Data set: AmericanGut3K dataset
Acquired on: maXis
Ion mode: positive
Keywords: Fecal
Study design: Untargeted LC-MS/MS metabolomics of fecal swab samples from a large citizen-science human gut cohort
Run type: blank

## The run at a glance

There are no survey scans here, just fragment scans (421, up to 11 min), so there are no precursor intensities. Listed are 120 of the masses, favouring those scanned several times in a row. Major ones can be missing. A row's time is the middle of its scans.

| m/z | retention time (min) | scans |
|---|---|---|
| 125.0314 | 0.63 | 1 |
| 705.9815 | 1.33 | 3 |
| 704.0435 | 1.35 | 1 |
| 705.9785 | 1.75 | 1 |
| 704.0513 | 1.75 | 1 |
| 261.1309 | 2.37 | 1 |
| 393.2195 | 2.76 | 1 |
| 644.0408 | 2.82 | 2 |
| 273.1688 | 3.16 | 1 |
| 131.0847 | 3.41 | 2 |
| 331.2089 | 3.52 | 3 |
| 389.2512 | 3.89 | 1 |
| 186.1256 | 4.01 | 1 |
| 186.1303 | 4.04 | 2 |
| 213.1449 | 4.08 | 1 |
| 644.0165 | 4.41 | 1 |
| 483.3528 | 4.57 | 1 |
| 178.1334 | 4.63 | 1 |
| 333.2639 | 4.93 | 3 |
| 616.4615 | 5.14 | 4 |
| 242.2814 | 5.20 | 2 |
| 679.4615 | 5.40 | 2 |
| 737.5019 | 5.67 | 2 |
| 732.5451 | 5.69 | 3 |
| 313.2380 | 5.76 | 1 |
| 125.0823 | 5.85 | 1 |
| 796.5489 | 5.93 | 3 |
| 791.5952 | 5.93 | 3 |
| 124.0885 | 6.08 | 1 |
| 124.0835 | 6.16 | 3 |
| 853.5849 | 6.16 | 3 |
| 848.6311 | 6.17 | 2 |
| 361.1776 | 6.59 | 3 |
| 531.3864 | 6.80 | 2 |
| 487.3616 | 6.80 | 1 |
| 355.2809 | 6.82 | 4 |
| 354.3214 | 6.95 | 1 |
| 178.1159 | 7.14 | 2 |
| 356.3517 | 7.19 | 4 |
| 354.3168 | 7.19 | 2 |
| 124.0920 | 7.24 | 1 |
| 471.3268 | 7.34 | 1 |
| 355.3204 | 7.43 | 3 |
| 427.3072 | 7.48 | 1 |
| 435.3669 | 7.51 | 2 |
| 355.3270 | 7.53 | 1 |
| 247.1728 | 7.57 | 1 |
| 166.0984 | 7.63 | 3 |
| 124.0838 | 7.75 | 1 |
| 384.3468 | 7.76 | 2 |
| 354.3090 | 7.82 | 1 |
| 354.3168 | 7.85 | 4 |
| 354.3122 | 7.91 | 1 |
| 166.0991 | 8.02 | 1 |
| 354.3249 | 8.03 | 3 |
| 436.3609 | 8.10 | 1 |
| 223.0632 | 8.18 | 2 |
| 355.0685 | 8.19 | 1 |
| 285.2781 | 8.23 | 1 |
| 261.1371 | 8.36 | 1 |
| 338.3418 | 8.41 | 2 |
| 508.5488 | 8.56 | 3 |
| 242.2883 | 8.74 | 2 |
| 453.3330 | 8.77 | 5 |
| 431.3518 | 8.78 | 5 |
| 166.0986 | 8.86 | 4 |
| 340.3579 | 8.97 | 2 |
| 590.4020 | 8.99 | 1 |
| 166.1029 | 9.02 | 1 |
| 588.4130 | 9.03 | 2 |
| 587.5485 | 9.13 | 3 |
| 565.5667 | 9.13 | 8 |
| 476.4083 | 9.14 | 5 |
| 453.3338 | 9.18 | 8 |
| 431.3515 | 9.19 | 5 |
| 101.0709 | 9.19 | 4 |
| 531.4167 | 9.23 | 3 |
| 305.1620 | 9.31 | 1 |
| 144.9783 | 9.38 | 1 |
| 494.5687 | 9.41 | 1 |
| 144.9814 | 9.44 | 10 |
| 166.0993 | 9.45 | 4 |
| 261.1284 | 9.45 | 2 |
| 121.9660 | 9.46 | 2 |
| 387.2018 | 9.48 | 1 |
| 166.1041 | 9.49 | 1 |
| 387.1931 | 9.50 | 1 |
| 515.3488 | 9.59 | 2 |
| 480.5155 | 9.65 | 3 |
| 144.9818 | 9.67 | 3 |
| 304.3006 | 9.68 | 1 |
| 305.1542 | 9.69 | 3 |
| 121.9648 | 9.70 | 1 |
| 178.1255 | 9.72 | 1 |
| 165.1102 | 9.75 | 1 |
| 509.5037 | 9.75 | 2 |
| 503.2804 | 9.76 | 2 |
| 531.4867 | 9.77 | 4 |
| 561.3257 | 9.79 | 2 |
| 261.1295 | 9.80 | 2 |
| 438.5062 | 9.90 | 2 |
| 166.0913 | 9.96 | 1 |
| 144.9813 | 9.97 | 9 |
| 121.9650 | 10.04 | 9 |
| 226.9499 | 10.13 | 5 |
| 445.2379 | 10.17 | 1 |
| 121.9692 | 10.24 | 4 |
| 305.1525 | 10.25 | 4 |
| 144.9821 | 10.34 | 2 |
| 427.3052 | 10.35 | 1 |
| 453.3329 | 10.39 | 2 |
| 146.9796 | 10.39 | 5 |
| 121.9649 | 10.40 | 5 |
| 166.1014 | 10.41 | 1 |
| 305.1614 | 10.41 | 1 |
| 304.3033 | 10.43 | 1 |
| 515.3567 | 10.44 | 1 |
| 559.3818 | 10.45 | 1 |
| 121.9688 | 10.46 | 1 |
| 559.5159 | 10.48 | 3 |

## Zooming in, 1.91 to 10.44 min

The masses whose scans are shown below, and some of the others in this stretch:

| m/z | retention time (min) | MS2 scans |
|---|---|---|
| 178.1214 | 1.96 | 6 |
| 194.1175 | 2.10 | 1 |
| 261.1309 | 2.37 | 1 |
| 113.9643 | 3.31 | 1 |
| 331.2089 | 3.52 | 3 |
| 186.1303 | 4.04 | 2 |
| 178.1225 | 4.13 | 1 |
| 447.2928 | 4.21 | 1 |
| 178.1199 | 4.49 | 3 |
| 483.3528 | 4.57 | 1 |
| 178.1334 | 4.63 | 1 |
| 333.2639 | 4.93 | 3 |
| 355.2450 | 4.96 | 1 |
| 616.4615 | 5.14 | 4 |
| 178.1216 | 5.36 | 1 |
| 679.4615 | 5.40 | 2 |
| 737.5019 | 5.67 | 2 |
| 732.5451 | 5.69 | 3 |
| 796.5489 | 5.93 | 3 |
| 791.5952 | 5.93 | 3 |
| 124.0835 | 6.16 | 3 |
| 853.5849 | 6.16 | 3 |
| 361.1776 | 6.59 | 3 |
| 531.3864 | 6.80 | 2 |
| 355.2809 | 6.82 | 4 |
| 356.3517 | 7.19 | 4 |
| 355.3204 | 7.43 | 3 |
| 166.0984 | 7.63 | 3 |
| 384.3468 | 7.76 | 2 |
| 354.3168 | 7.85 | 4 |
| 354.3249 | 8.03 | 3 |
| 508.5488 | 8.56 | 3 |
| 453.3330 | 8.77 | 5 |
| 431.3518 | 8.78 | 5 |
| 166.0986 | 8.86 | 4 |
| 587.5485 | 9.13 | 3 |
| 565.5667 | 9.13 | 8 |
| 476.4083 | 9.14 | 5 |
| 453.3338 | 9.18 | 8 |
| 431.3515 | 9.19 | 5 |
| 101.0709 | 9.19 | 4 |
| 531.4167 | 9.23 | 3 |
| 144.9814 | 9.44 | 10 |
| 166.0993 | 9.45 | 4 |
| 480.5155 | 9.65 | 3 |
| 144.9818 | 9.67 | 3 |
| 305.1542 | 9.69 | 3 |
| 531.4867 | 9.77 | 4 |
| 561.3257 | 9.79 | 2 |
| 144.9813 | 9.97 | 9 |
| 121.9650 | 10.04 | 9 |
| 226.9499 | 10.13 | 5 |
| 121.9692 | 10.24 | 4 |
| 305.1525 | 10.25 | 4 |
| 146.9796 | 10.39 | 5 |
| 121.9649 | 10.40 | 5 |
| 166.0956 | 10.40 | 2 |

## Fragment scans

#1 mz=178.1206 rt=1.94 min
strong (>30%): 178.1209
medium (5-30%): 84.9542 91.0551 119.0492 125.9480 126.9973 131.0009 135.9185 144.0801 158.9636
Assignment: Tentative composition C9H17NNaO+. This scan alone may not settle the call.

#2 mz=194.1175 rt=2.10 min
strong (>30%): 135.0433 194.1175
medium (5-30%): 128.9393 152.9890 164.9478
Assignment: Ion formula C11H16NO2+; adduct and structure open. Confidence 0.97.
Annotated peaks: 194.1175 = C11H16NO2+ precursor; 135.0433 = C8H7O2+ (C3H9N lost)

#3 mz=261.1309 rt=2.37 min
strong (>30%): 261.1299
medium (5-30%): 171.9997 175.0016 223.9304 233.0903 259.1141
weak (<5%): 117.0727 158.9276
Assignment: Tentative composition C10H22NaO6+. Another ion of the same compound would help confirm this.

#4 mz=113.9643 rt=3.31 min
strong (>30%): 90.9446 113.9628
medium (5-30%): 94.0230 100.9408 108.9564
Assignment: Probably not a sample metabolite as such: iron adduct ion, FeC2H4NO+. Confidence 0.96.

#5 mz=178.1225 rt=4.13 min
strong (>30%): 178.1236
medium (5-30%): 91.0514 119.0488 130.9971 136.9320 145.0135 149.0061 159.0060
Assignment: Ion formula C11H16NO+; adduct and structure open.

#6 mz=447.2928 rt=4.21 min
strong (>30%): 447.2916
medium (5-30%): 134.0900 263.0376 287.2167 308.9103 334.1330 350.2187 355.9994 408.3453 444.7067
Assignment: Tentative composition C21H44NaO8+. Another ion of the same compound would help confirm this.

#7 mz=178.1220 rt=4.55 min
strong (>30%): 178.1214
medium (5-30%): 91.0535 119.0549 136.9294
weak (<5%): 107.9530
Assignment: Tentative composition C11H16NO+. This scan alone may not settle the call.

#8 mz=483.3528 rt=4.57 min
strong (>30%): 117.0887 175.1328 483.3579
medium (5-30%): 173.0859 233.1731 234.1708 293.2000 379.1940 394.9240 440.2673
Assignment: Ion formula C24H51O9+; adduct and structure open. Some main peaks are unassigned, so the spectrum may be mixed.

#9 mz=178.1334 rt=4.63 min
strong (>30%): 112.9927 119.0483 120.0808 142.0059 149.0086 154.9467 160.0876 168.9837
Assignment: Tentative composition C10H16N3+.

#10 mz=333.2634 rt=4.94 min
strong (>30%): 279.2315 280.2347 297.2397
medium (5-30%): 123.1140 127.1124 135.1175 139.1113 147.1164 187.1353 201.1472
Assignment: Likely formula C18H36O5 ([M+H]+, ion C18H37O5+). Confidence 0.81. Class: Fatty Acyls.
Annotated peaks: 279.2315 = C18H31O2+ (3 H2O lost); 201.1472 = C11H21O3+; 147.1164 = C11H15+; 139.1113 = C9H15O+; 135.1175 = C10H15+; 127.1124 = C8H15O+

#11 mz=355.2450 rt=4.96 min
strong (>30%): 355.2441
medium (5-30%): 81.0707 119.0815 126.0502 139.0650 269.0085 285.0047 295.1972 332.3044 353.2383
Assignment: Elutes with scan 10, and the two masses fit one molecule, C18H36O5, as [M+H]+ there and [M+Na]+ here. The ion is then C18H36NaO5+.

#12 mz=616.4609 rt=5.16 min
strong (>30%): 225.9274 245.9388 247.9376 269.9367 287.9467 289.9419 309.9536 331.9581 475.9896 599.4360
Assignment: Tentative composition C30H66NO11+. This scan alone may not settle the call. Some main peaks are unassigned, so the spectrum may be mixed.

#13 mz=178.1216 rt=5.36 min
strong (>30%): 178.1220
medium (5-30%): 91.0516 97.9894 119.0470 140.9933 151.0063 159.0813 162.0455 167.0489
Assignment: Ion formula C11H16NO+; adduct and structure open. This scan alone may not settle the call.

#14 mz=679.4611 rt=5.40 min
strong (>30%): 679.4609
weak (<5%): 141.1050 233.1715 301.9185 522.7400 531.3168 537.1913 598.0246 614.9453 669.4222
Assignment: Tentative composition C33H68NaO12+. Another ion of the same compound would help confirm this.

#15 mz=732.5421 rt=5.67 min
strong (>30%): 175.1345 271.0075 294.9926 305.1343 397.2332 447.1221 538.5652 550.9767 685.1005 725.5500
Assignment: Tentative composition C36H78NO13+. This scan alone may not settle the call.

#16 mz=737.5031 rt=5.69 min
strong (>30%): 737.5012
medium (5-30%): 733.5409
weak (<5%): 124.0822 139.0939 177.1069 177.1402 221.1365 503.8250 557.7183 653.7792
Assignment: Tentative composition C36H74NaO13+. Another ion of the same compound would help confirm this.

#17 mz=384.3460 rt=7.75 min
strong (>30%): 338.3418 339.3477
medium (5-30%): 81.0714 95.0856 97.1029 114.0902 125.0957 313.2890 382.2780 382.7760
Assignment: Ion formula C23H46NO3+; adduct and structure open. Confidence 0.97.
Annotated peaks: 338.3418 = C22H44NO+ (CH2O2 lost); 313.2890 = C23H37+; 125.0957 = C8H13O+; 114.0902 = C6H12NO+; 95.0856 = C7H11+

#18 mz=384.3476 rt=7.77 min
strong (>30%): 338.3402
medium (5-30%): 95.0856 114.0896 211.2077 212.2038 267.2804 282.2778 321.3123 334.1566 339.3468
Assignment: Ion formula C23H46NO3+; adduct and structure open. Confidence 0.98.
Annotated peaks: 338.3402 = C22H44NO+ (CH2O2 lost); 282.2778 = C18H36NO+; 95.0856 = C7H11+

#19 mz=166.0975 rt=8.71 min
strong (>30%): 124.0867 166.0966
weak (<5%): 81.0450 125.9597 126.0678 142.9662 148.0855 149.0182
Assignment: Likely formula C8H11N3O ([M+H]+, ion C8H12N3O+). Confidence 0.94.
Candidates for C8H11N3O [M+H]+, with the chance of each: CC(=O)Nc1cc(C)cc(N)n1 (in silico): 0.06; CC(=O)Nc1ccc(C)c(N)n1 (in silico): 0.04; CC(=O)Nc1nc(N)ccc1C (in silico): 0.04; something else: 0.86
Annotated peaks: 166.0966 = C8H12N3O+ precursor; 124.0867 = C6H10N3+ (C2H2O lost); 81.0450 = C4H5N2+ (C4H7NO lost)

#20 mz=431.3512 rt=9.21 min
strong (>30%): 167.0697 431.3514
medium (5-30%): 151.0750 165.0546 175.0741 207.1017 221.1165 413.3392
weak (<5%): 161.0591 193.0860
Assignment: Ion formula C28H47O3+; adduct and structure open. Confidence 0.97. Class: Prenol lipids.
Annotated peaks: 431.3514 = C28H47O3+ precursor; 413.3392 = C28H45O2+ (H2O lost); 221.1165 = C13H17O3+; 207.1017 = C12H15O3+; 193.0860 = C11H13O3+; 175.0741 = C11H11O2+; 167.0697 = C9H11O3+; 165.0546 = C9H9O3+; 161.0591 = C10H9O2+; 151.0750 = C9H11O2+

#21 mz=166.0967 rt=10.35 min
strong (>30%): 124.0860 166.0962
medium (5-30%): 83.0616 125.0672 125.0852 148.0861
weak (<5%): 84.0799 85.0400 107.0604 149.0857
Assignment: Likely formula C8H11N3O ([M+H]+, ion C8H12N3O+). Confidence 0.99. Class: Organonitrogen compounds.
Candidates for C8H11N3O [M+H]+, with the chance of each: N-(4,6-dimethylpyrimidin-2-yl)acetamide, CC(=O)Nc1nc(C)cc(C)n1: 0.05; N-(2,5-dimethylpyrimidin-4-yl)acetamide, CC(=O)Nc1nc(C)ncc1C (in silico): 0.05; something else: 0.90
Annotated peaks: 166.0962 = C8H12N3O+ precursor; 148.0861 = C8H10N3+ (H2O lost); 124.0860 = C6H10N3+ (C2H2O lost)

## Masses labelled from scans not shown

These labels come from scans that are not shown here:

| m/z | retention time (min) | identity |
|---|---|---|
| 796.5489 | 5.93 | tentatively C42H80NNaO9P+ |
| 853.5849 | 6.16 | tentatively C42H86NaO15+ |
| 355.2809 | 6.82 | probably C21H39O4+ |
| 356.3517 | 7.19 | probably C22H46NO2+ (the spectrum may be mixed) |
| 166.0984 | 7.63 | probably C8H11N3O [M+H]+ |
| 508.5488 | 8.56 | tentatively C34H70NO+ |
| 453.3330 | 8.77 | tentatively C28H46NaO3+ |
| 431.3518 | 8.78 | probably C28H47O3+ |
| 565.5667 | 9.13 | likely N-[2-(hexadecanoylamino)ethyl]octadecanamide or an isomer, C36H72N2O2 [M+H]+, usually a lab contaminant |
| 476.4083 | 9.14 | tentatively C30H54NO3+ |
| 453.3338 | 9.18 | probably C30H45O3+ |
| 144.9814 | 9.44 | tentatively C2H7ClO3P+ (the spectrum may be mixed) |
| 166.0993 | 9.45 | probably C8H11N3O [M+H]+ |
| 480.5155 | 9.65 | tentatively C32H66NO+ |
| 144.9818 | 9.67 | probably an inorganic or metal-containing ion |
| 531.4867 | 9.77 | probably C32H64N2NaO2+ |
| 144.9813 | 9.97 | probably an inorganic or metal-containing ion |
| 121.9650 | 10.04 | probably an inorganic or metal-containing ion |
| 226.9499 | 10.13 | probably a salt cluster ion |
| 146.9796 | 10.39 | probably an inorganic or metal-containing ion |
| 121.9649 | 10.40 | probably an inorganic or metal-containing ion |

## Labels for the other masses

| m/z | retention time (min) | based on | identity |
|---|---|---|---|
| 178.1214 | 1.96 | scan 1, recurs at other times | tentatively C9H17NNaO+ (perhaps background, or a peak's tail) |
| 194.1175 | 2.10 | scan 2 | C11H16NO2+ |
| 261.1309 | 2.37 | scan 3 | tentatively C10H22NaO6+ |
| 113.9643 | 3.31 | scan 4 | probably an iron adduct ion |
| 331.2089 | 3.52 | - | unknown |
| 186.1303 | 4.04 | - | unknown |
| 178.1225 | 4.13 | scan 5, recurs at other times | probably C11H16NO+ (perhaps background, or a peak's tail) |
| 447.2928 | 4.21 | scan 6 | tentatively C21H44NaO8+ |
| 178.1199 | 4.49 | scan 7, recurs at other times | tentatively C11H16NO+ (perhaps background, or a peak's tail) |
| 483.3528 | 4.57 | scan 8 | probably C24H51O9+ (the spectrum may be mixed) |
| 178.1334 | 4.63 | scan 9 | tentatively C10H16N3+ |
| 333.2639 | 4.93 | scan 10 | probably C18H36O5 [M+H]+ |
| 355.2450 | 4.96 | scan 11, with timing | probably [M+Na]+ of the molecule that gives 333.2639 (C18H36O5) |
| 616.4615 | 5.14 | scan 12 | tentatively C30H66NO11+ (the spectrum may be mixed) |
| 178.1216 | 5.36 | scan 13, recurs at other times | probably C11H16NO+ (perhaps background, or a peak's tail) |
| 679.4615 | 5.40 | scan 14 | tentatively C33H68NaO12+ |
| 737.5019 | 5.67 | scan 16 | tentatively C36H74NaO13+ |
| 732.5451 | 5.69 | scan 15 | tentatively C36H78NO13+ |
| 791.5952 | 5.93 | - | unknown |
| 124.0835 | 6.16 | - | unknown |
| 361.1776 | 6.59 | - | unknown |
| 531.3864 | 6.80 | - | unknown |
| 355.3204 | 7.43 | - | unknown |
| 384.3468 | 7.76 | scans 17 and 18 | C23H46NO3+ |
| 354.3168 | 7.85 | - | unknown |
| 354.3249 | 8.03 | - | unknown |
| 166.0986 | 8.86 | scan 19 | probably C8H11N3O [M+H]+ |
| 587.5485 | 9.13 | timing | probably [M+Na]+ of the molecule that gives 565.5667 (likely N-[2-(hexadecanoylamino)ethyl]octadecanamide or an isomer), usually a lab contaminant |
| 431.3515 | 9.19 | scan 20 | C28H47O3+ |
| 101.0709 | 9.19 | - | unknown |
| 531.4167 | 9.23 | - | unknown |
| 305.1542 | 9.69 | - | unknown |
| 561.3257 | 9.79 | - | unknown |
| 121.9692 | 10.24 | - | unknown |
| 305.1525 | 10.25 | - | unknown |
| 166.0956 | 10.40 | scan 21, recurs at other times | probably C8H11N3O [M+H]+ (perhaps background, or a peak's tail) |

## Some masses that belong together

- At 4.93 min, 2 masses probably come from one molecule, C18H36O5: 333.2639 [M+H]+ and 355.2450 [M+Na]+.
- At 9.13 min, 2 masses probably come from one molecule, likely N-[2-(hexadecanoylamino)ethyl]octadecanamide or an isomer (C36H72N2O2), usually a lab contaminant: 565.5667 [M+H]+ and 587.5485 [M+Na]+.